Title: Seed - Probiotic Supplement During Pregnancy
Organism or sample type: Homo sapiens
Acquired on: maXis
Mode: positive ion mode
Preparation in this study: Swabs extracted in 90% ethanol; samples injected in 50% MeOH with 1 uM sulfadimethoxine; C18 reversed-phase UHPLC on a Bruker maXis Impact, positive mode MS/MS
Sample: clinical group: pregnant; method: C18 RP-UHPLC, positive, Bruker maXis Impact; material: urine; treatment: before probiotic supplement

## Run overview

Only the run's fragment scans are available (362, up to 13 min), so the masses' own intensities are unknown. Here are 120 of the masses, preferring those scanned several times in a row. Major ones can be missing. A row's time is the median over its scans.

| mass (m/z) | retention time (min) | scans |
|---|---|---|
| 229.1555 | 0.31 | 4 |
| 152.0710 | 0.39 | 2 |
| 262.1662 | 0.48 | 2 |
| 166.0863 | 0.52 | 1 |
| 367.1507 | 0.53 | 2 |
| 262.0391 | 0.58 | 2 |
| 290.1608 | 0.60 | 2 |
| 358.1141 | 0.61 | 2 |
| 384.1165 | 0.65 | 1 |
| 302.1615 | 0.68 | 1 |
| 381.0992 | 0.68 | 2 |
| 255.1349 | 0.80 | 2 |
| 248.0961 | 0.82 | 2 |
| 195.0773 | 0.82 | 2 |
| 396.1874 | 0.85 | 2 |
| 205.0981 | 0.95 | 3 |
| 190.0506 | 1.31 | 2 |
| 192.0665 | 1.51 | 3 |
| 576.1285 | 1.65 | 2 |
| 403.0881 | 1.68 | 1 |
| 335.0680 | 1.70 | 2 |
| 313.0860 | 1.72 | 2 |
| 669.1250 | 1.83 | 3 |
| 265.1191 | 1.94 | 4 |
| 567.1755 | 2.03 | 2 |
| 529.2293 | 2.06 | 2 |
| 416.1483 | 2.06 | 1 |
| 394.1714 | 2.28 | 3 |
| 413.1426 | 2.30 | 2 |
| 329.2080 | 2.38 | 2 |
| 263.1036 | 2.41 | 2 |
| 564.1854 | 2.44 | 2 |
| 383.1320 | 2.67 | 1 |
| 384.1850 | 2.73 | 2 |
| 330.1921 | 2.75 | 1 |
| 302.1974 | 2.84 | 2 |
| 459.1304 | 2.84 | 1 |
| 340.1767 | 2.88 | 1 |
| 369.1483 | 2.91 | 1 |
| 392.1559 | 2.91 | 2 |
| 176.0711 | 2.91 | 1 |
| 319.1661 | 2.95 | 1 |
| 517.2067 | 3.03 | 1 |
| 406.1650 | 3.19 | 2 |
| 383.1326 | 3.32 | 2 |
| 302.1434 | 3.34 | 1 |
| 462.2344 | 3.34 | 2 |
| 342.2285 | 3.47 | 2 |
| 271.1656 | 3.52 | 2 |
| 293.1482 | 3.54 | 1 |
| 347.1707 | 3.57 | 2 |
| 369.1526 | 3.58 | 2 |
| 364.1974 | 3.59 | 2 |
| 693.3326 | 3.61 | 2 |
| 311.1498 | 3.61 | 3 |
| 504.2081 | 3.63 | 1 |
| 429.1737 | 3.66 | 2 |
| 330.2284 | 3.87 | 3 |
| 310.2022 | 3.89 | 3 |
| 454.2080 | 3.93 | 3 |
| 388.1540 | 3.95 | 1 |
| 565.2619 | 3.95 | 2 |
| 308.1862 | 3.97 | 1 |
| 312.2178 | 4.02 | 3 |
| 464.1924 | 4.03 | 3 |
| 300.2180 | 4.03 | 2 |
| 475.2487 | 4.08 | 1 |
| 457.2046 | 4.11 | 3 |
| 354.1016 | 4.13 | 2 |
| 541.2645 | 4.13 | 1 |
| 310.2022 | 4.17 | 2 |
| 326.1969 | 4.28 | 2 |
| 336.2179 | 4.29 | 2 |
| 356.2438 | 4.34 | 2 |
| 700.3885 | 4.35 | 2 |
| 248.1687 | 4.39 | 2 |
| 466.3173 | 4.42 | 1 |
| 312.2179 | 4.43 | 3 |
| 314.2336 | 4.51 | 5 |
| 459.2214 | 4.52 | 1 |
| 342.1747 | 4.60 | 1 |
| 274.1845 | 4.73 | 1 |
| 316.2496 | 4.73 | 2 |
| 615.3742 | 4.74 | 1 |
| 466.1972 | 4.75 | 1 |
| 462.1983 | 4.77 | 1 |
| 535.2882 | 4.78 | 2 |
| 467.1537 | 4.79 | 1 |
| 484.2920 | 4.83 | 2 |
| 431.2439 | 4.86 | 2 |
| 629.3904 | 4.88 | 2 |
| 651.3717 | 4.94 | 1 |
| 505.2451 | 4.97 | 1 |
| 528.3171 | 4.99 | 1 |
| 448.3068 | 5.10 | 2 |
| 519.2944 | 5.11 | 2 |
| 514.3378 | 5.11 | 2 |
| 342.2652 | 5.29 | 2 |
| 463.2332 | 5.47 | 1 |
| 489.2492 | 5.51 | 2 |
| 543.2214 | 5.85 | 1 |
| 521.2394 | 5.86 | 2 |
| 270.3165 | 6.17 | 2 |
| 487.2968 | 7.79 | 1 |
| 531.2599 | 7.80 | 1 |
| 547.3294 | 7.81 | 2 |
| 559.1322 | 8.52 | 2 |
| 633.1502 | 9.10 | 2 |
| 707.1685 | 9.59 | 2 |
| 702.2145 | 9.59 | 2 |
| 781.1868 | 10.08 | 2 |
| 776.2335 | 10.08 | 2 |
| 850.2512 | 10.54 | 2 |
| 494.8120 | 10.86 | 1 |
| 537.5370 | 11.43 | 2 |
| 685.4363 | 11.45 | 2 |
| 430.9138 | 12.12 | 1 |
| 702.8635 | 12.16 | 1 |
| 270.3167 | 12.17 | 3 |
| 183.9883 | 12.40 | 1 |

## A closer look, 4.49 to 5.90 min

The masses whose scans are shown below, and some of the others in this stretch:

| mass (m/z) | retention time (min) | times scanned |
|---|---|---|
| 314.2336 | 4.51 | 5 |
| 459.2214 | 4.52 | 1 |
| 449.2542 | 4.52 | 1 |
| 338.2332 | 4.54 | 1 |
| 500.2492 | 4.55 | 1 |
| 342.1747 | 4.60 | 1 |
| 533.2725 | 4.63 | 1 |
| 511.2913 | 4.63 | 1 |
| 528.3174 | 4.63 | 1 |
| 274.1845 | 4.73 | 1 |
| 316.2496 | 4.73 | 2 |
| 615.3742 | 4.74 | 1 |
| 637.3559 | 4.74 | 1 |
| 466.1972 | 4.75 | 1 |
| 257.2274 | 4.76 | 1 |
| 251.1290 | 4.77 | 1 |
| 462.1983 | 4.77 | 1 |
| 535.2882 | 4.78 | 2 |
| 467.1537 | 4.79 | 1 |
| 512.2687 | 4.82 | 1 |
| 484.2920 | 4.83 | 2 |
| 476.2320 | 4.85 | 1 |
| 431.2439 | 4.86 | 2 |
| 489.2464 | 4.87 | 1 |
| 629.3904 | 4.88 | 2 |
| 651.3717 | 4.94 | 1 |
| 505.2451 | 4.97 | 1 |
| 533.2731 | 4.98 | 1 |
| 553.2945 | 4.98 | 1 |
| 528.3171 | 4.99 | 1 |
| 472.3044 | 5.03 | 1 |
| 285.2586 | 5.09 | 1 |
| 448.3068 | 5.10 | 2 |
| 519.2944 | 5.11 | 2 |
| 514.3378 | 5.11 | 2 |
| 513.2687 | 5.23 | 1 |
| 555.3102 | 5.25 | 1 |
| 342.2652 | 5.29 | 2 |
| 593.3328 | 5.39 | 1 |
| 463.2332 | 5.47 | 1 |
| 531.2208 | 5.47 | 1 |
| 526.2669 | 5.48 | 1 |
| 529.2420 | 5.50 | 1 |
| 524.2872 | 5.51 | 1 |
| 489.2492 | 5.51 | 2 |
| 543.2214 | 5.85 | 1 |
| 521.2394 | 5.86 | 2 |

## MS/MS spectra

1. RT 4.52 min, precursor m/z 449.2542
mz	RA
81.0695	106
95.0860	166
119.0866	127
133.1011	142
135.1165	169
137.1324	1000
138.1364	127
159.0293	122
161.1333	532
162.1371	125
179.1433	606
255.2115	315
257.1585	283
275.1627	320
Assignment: C25H37O7+; most likely C25H36O7 as [M+H]+. No structure assigned.
Annotated peaks: 255.2115 C19H27+ loss of C6H10O7; 179.1433 C12H19O+; 161.1333 C12H17+; 159.0293 C6H7O5+; 137.1324 C10H17+; 135.1165 C10H15+; 133.1011 C10H13+; 119.0866 C9H11+; 95.0860 C7H11+; 81.0695 C6H9+

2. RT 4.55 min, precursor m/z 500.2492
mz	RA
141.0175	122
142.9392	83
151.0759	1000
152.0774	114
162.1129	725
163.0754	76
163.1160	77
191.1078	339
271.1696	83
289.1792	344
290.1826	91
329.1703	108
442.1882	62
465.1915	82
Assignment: Best ion formula, uncertain: C24H38NO10+. This scan alone may not settle the call.
Annotated peaks: 289.1792 C18H25O3+; 271.1696 C18H23O2+; 191.1078 C12H15O2+; 163.0754 C10H11O2+; 162.1129 C7H16NO3+; 151.0759 C9H11O2+; 141.0175 C6H5O4+

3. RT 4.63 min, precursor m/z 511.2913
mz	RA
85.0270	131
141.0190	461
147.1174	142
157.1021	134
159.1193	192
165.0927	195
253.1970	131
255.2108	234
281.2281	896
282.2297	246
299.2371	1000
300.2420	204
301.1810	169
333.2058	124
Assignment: C27H43O9+; most likely C27H42O9 as [M+H]+. No structure assigned. Likely class: Steroids and steroid derivatives.
Annotated peaks: 333.2058 C20H29O4+ loss of C7H14O5; 301.1810 C19H25O3+; 299.2371 C21H31O+; 255.2108 C19H27+; 157.1021 C12H13+; 147.1174 C11H15+; 141.0190 C6H5O4+

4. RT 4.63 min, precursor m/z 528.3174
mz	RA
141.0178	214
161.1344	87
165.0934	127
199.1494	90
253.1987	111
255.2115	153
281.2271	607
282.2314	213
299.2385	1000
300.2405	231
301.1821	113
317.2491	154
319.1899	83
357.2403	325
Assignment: Comes out with scan 3, and together they fit one molecule, C27H42O9, as [M+H]+ there and [M+NH4]+ here. That would make the ion C27H46NO9+.
Annotated peaks: 319.1899 C19H27O4+; 317.2491 C21H33O2+; 299.2385 C21H31O+; 281.2271 C21H29+; 255.2115 C19H27+; 141.0178 C6H5O4+

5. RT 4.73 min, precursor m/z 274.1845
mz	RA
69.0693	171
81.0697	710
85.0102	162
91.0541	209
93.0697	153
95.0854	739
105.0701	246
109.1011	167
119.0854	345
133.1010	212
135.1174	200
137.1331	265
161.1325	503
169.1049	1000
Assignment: Best ion formula, uncertain: C14H28NO2S+.
Annotated peaks: 169.1049 C10H17S+ loss of C4H11NO2; 161.1325 C12H17+; 137.1331 C10H17+ loss of C4H11NO2S; 135.1174 C10H15+; 133.1010 C10H13+; 119.0854 C9H11+; 109.1011 C8H13+ loss of C6H15NO2S; 105.0701 C8H9+; 95.0854 C7H11+ loss of C7H17NO2S; 93.0697 C7H9+; 91.0541 C7H7+; 85.0102 C4H5S+ loss of C10H23NO2; 81.0697 C6H9+ loss of C8H19NO2S; 69.0693 C5H9+

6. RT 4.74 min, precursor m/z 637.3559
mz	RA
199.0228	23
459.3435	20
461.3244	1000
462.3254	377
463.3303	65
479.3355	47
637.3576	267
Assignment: C32H54NaO11+; most likely C32H54O11 as [M+Na]+. No structure assigned. Likely class: Steroids and steroid derivatives. This ion alone may not settle the call.
Annotated peaks: 637.3576 C32H54NaO11+ precursor; 461.3244 C26H46NaO5+ loss of C6H8O6

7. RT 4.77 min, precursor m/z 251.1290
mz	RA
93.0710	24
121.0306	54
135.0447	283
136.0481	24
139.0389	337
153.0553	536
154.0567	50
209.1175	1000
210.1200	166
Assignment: C14H19O4+; most likely C14H18O4 as [M+H]+. No structure assigned.
Annotated peaks: 209.1175 C12H17O3+ loss of C2H2O; 153.0553 C8H9O3+ loss of C6H10O; 139.0389 C7H7O3+ loss of C7H12O; 135.0447 C8H7O2+ loss of C6H12O2

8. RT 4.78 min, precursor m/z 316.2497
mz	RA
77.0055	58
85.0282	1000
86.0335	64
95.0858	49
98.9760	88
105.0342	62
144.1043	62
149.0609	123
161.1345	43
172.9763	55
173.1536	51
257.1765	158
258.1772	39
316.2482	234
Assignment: The ion is C17H34NO4+. Likely class: Fatty Acyls. This scan alone may not settle the call.
Annotated peaks: 316.2482 C17H34NO4+ precursor; 173.1536 C10H21O2+ loss of C7H13NO2; 149.0609 C9H9O2+; 105.0342 C7H5O+; 95.0858 C7H11+; 85.0282 C4H5O2+

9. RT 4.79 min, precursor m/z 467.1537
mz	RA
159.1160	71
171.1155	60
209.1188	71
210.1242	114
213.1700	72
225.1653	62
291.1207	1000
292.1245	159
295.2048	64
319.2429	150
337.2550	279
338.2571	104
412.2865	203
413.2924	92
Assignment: C20H28NaO11+; most likely C20H28O11 as [M+Na]+. No structure assigned.

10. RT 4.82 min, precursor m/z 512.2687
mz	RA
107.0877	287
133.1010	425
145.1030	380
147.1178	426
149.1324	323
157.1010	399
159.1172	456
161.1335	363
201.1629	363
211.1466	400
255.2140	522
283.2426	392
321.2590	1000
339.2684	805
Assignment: Best ion formula, uncertain: C26H42NO7S+. Likely class: Steroids and steroid derivatives.
Annotated peaks: 339.2684 C24H35O+ loss of C2H7NO6S; 321.2590 C24H33+; 283.2426 C21H31+; 255.2140 C16H31S+; 161.1335 C12H17+; 159.1172 C12H15+; 157.1010 C12H13+; 149.1324 C11H17+; 147.1178 C11H15+; 133.1010 C10H13+

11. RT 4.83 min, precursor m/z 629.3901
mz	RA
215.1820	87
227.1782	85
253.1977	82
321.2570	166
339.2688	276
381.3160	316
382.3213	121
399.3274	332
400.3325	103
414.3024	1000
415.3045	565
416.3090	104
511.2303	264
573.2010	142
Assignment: Best ion formula, uncertain: C33H57O11+. This scan alone may not settle the call.

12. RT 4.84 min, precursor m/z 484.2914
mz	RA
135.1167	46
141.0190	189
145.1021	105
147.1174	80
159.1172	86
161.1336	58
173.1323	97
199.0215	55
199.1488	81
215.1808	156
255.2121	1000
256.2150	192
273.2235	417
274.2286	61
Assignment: [M+NH4]+ of C25H38O8; probably Androsterone glucuronide, CC12CCC3C(CCC4CC(OC5OC(C(=O)O)C(O)C(O)C5O)CCC43C)C1CCC2=O or a near isomer. Likely class: Steroids and steroid derivatives.
Annotated peaks: 255.2121 C19H27+; 199.1488 C15H19+; 173.1323 C13H17+; 161.1336 C12H17+; 159.1172 C12H15+; 147.1174 C11H15+; 145.1021 C11H13+; 141.0190 C6H5O4+; 135.1167 C10H15+

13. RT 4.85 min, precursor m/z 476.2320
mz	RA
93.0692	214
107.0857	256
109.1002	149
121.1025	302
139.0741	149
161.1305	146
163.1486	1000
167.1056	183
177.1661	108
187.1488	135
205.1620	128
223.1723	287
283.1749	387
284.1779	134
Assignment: Fragments with one fitting formula: 163.1486 C12H19+, 107.0857 C8H11+. No formula scored well. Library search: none.

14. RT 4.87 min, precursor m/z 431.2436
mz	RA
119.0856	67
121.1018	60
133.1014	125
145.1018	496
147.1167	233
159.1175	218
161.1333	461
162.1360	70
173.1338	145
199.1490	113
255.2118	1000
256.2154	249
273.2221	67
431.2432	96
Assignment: Elutes with scan 12, and the two masses fit one molecule, C25H38O8, as [M+NH4]+ there and [M+H-2H2O]+ here. [M+H-2H2O]+ of C25H38O8; probably Androsterone glucuronide, CC12CCC3C(CCC4CC(OC5OC(C(=O)O)C(O)C(O)C5O)CCC43C)C1CCC2=O or a near isomer. Likely class: Steroids and steroid derivatives.
Annotated peaks: 431.2432 C25H35O6+ precursor; 273.2221 C19H29O+ loss of C6H6O5; 255.2118 C19H27+ loss of C6H8O6; 199.1490 C15H19+; 161.1333 C12H17+; 159.1175 C12H15+; 147.1167 C11H15+; 145.1018 C11H13+; 133.1014 C10H13+; 121.1018 C9H13+; 119.0856 C9H11+

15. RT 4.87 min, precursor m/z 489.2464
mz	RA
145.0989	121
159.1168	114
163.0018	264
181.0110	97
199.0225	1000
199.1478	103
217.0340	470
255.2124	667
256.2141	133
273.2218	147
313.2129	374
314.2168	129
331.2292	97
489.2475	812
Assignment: Elutes with scan 12, and the two masses fit one molecule, C25H38O8, as [M+NH4]+ there and [M+Na]+ here. [M+Na]+ of C25H38O8: Androsterone glucuronide, CC12CCC3C(CCC4CC(OC5OC(C(=O)O)C(O)C(O)C5O)CCC43C)C1CCC2=O, or an isomer much like it. Likely class: Steroids and steroid derivatives.
Annotated peaks: 489.2475 C25H38NaO8+ precursor; 313.2129 C19H30NaO2+ loss of C6H8O6; 273.2218 C19H29O+; 217.0340 C8H9O7+; 199.1478 C15H19+; 199.0225 C6H8NaO6+; 181.0110 C6H6NaO5+; 159.1168 C12H15+
Ranked candidates for C25H38O8 [M+Na]+: Androsterone glucuronide, CC12CCC3C(CCC4CC(OC5OC(C(=O)O)C(O)C(O)C5O)CCC43C)C1CCC2=O 0.44; 5alpha-dihydrotestosterone 17-O-(beta-glucuronate), CC12CCC(=O)CC1CCC1C2CCC2(C)C(OC3OC(C(=O)O)C(O)C(O)C3O)CCC12 0.06; none of these 0.50

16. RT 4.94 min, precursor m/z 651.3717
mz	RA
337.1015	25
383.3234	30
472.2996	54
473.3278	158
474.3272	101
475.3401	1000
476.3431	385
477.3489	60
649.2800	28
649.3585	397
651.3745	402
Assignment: C33H56NaO11+; most likely C33H56O11 as [M+Na]+. No structure assigned. Likely class: Steroids and steroid derivatives. This scan alone may not settle the call.
Annotated peaks: 651.3745 C33H56NaO11+ precursor; 475.3401 C27H48NaO5+ loss of C6H8O6; 473.3278 C29H45O5+

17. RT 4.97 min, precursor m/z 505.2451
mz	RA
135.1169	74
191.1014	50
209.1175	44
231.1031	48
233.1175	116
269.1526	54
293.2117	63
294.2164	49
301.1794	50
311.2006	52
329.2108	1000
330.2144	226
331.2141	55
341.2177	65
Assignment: Best ion formula, uncertain: C27H37O9+.
Annotated peaks: 329.2108 C21H29O3+ loss of C6H8O6; 311.2006 C21H27O2+ loss of C6H10O7; 301.1794 C19H25O3+; 293.2117 C18H29O3+; 233.1175 C14H17O3+; 209.1175 C12H17O3+; 135.1169 C10H15+

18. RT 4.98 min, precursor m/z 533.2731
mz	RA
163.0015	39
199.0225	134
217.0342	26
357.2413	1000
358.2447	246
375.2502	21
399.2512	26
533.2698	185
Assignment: C27H42NaO9+; most likely C27H42O9 as [M+Na]+. No structure assigned. Likely class: Steroids and steroid derivatives.
Annotated peaks: 533.2698 C27H42NaO9+ precursor; 357.2413 C21H34NaO3+ loss of C6H8O6; 199.0225 C6H8NaO6+
Ranked candidates for C27H42O9 [M+Na]+: 17alpha-hydroxypregnanolone glucuronide, CC(=O)C1(O)CCC2C3CCC4CC(OC5OC(C(=O)O)C(O)C(O)C5O)CCC4(C)C3CCC21C 0.08; CC12CCC(O)CC1CCC1C2CCC2(C)C(C(=O)COC3OC(C(=O)O)C(O)C(O)C3O)CCC12 0.06; none of these 0.86

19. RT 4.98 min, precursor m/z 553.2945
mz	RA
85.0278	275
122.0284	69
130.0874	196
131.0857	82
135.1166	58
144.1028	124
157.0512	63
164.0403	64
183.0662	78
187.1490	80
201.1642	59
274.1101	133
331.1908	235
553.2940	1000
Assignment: Fragments with one fitting formula: 157.0512 C8H5N4+, 135.1166 C10H15+, 131.0857 C10H11+, 85.0278 C4H5O2+. No formula scored well. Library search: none.

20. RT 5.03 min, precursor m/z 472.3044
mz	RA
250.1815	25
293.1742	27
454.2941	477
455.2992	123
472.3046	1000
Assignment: The ion is C26H43NNaO5+.
Annotated peaks: 472.3046 C26H43NNaO5+ precursor; 454.2941 C26H41NNaO4+ loss of H2O; 293.1742 C17H25O4+ loss of C9H18NNaO; 250.1815 C15H24NO2+

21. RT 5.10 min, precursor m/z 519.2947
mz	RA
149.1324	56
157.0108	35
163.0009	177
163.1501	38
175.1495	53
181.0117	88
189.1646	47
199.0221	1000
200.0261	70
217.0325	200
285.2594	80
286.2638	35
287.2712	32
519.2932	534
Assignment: [M+Na]+ of C27H44O8; probably Pregnanediol glucuronide, CC(O)C1CCC2C3CCC4CC(OC5OC(C(=O)O)C(O)C(O)C5O)CCC4(C)C3CCC12C or a near isomer. Likely class: Steroids and steroid derivatives.
Annotated peaks: 519.2932 C27H44NaO8+ precursor; 217.0325 C6H10NaO7+; 199.0221 C6H8NaO6+; 189.1646 C14H21+; 181.0117 C6H6NaO5+; 163.0009 C6H4NaO4+; 149.1324 C11H17+

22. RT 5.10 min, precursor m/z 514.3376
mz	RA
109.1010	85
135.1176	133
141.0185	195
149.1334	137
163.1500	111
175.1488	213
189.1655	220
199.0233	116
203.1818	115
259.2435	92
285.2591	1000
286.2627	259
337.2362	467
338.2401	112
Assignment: Comes out with scan 21, and the two masses fit one molecule, C27H44O8, as [M+Na]+ there and [M+NH4]+ here. [M+NH4]+ of C27H44O8; a weak lead is Pregnanediol glucuronide, CC(O)C1CCC2C3CCC4CC(OC5OC(C(=O)O)C(O)C(O)C5O)CCC4(C)C3CCC12C or something close to it. Likely class: Steroids and steroid derivatives.
Annotated peaks: 285.2591 C21H33+; 199.0233 C8H7O6+; 175.1488 C13H19+; 149.1334 C11H17+; 141.0185 C6H5O4+; 135.1176 C10H15+; 109.1010 C8H13+

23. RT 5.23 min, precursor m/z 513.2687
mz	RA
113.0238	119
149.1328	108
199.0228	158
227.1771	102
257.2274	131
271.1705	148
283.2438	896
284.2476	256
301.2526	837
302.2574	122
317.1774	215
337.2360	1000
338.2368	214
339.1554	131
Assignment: C24H42NaO10+; most likely C24H42O10 as [M+Na]+. No structure assigned. Likely class: Fatty Acyls. This scan alone may not settle the call.
Annotated peaks: 337.2360 C18H34NaO4+ loss of C6H8O6; 301.2526 C21H33O+; 271.1705 C18H23O2+; 257.2274 C19H29+; 149.1328 C11H17+; 113.0238 C5H5O3+
Ranked candidates for C24H42O10 [M+Na]+: 12-O-Glucuronoside-13-hydroxyoctadec-9Z-enoate, CCCCCC(OC1OC(C(=O)O)C(O)C(O)C1O)C(O)CC=CCCCCCCCC(=O)O 0.07; 10-Hydroxy-octadec-12Z-enoate-9-glucuronide, CCCCCC=CCC(O)C(CCCCCCCC(=O)O)OC1OC(C(=O)O)C(O)C(O)C1O 0.06; 9-Hydroxy-10-O-glucuronoside-12Z-octadecenoate, CCCCCC=CCC(OC1OC(C(=O)O)C(O)C(O)C1O)C(O)CCCCCCCC(=O)O 0.06; 12-Hydroxy-13-O-glucuronoside-octadec-9Z-enoate, CCCCCC(O)C(CC=CCCCCCCCC(=O)O)OC1OC(C(=O)O)C(O)C(O)C1O 0.04; none of these 0.77

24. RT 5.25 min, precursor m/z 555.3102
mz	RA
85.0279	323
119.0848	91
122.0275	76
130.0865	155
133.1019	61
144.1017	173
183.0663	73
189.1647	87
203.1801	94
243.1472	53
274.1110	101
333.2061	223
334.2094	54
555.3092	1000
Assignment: Fragments with one fitting formula: 133.1019 C10H13+, 130.0865 C6H12NO2+, 85.0279 C4H5O2+. No formula scored well. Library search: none.

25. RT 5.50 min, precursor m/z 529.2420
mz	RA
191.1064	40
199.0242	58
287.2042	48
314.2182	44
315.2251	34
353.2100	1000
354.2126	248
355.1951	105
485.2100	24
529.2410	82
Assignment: C27H38NaO9+; most likely C27H38O9 as [M+Na]+. No structure assigned.
Annotated peaks: 529.2410 C27H38NaO9+ precursor; 353.2100 C21H30NaO3+ loss of C6H8O6; 199.0242 C8H7O6+
Ranked candidates for C27H38O9 [M+Na]+: 11-Hydroxyprogesterone 11-glucuronide, CC(=O)C1CCC2C3CCC4=CC(=O)CCC4(C)C3C(OC3OC(C(=O)O)C(O)C(O)C3O)CC12C 0.18; none of these 0.82

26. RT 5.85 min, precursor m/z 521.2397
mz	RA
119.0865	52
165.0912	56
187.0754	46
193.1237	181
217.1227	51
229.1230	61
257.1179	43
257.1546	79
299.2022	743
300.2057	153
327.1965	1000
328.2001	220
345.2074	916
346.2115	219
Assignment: C27H37O10+; most likely C27H36O10 as [M+H]+. No structure assigned.
Annotated peaks: 345.2074 C21H29O4+ loss of C6H8O6; 327.1965 C21H27O3+ loss of C6H10O7; 257.1546 C17H21O2+; 257.1179 C16H17O3+; 229.1230 C15H17O2+; 217.1227 C14H17O2+; 187.0754 C12H11O2+; 165.0912 C10H13O2+; 119.0865 C9H11+
Ranked candidates for C27H36O10 [M+H]+: CCCCCc1cc(O)c2c(c1)OC(C)(C)C1CCC(C(=O)OC3OC(C(=O)O)C(O)C(O)C3O)=CC21 0.42; CCCCCc1cc(OC2OC(C(=O)O)C(O)C(O)C2O)c2c(c1)OC(C)(C)C1CCC(C(=O)O)=CC21 0.05; none of these 0.53

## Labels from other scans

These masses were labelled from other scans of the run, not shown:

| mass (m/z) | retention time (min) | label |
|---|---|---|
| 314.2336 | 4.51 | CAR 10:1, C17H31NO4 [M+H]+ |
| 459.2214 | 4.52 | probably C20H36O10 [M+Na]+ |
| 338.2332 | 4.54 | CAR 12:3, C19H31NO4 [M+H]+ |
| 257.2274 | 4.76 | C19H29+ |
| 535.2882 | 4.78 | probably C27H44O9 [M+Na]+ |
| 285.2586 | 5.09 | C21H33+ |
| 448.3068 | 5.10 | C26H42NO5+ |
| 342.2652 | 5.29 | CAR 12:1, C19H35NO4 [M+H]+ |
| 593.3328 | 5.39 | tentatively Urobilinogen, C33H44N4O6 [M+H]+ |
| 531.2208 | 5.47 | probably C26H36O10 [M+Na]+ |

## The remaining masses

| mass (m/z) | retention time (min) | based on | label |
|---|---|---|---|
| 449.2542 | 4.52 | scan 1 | probably C25H36O7 [M+H]+ |
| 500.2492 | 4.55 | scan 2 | tentatively C24H38NO10+ |
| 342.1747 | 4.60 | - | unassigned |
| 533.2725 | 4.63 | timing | probably [M+Na]+ of the molecule that gives 511.2913 (C27H42O9) |
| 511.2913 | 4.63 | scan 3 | probably C27H42O9 [M+H]+ |
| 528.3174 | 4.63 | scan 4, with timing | probably [M+NH4]+ of the molecule that gives 511.2913 (C27H42O9) |
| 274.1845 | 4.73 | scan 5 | tentatively C14H28NO2S+ |
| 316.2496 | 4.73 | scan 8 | probably C17H34NO4+ |
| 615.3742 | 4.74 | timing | probably [M+H]+ of the molecule that gives 637.3559 (C32H54O11) |
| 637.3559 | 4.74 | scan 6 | probably C32H54O11 [M+Na]+ |
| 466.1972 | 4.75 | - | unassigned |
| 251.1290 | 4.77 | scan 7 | probably C14H18O4 [M+H]+ |
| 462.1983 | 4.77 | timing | probably [M+NH4]+ of the molecule that gives 467.1537 (C20H28O11) |
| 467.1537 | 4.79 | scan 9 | probably C20H28O11 [M+Na]+ |
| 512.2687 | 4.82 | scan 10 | tentatively C26H42NO7S+ |
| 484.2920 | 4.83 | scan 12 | likely Androsterone glucuronide or an isomer, C25H38O8 [M+NH4]+ |
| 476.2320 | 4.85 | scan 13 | unassigned |
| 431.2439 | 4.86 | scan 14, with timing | probably [M+H-2H2O]+ of the molecule that gives 484.2920 (likely Androsterone glucuronide or an isomer) |
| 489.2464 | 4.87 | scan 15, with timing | probably [M+Na]+ of the molecule that gives 484.2920 (likely Androsterone glucuronide or an isomer) |
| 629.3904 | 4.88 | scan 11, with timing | probably [M+H]+ of the molecule that gives 651.3717 (C33H56O11) |
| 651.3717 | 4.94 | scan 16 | probably C33H56O11 [M+Na]+ |
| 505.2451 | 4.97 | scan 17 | tentatively C27H37O9+ |
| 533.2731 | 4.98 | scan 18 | probably C27H42O9 [M+Na]+ |
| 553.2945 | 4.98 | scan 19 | unassigned |
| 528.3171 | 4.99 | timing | probably [M+NH4]+ of the molecule that gives 533.2731 (C27H42O9) |
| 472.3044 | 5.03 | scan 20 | C26H43NNaO5+ |
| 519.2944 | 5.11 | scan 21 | likely Pregnanediol glucuronide or an isomer, C27H44O8 [M+Na]+ |
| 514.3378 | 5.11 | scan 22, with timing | probably [M+NH4]+ of the molecule that gives 519.2944 (likely Pregnanediol glucuronide or an isomer) |
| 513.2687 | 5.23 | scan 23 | probably C24H42O10 [M+Na]+ |
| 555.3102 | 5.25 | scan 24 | unassigned |
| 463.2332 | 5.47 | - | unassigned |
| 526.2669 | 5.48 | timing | probably [M+NH4]+ of the molecule that gives 531.2208 (C26H36O10) |
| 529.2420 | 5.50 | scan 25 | probably C27H38O9 [M+Na]+ |
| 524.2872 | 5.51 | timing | probably [M+NH4]+ of the molecule that gives 529.2420 (C27H38O9) |
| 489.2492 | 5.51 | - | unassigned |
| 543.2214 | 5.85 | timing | probably [M+Na]+ of the molecule that gives 521.2394 (C27H36O10) |
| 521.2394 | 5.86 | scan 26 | probably C27H36O10 [M+H]+ |

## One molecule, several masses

- At 4.63 min, 3 masses probably come from one molecule, C27H42O9: 511.2913 [M+H]+, 533.2725 [M+Na]+ and 528.3174 [M+NH4]+.
- At 4.74 min, 2 masses probably come from one molecule, C32H54O11: 637.3559 [M+Na]+ and 615.3742 [M+H]+.
- At 4.79 min, 2 masses probably come from one molecule, C20H28O11: 467.1537 [M+Na]+ and 462.1983 [M+NH4]+.
- At 4.83 min, 3 masses probably come from one molecule, likely Androsterone glucuronide or an isomer (C25H38O8): 484.2920 [M+NH4]+, 489.2464 [M+Na]+ and 431.2439 [M+H-2H2O]+.
- At 4.94 min, 2 masses probably come from one molecule, C33H56O11: 651.3717 [M+Na]+ and 629.3904 [M+H]+.
- At 4.98 min, 2 masses probably come from one molecule, C27H42O9: 533.2731 [M+Na]+ and 528.3171 [M+NH4]+.
- At 5.11 min, 2 masses probably come from one molecule, likely Pregnanediol glucuronide or an isomer (C27H44O8): 519.2944 [M+Na]+ and 514.3378 [M+NH4]+.
- At 5.47 min, 2 masses probably come from one molecule, C26H36O10: 531.2208 [M+Na]+ and 526.2669 [M+NH4]+.
- At 5.50 min, 2 masses probably come from one molecule, C27H38O9: 529.2420 [M+Na]+ and 524.2872 [M+NH4]+.
- At 5.86 min, 2 masses probably come from one molecule, C27H36O10: 521.2394 [M+H]+ and 543.2214 [M+Na]+.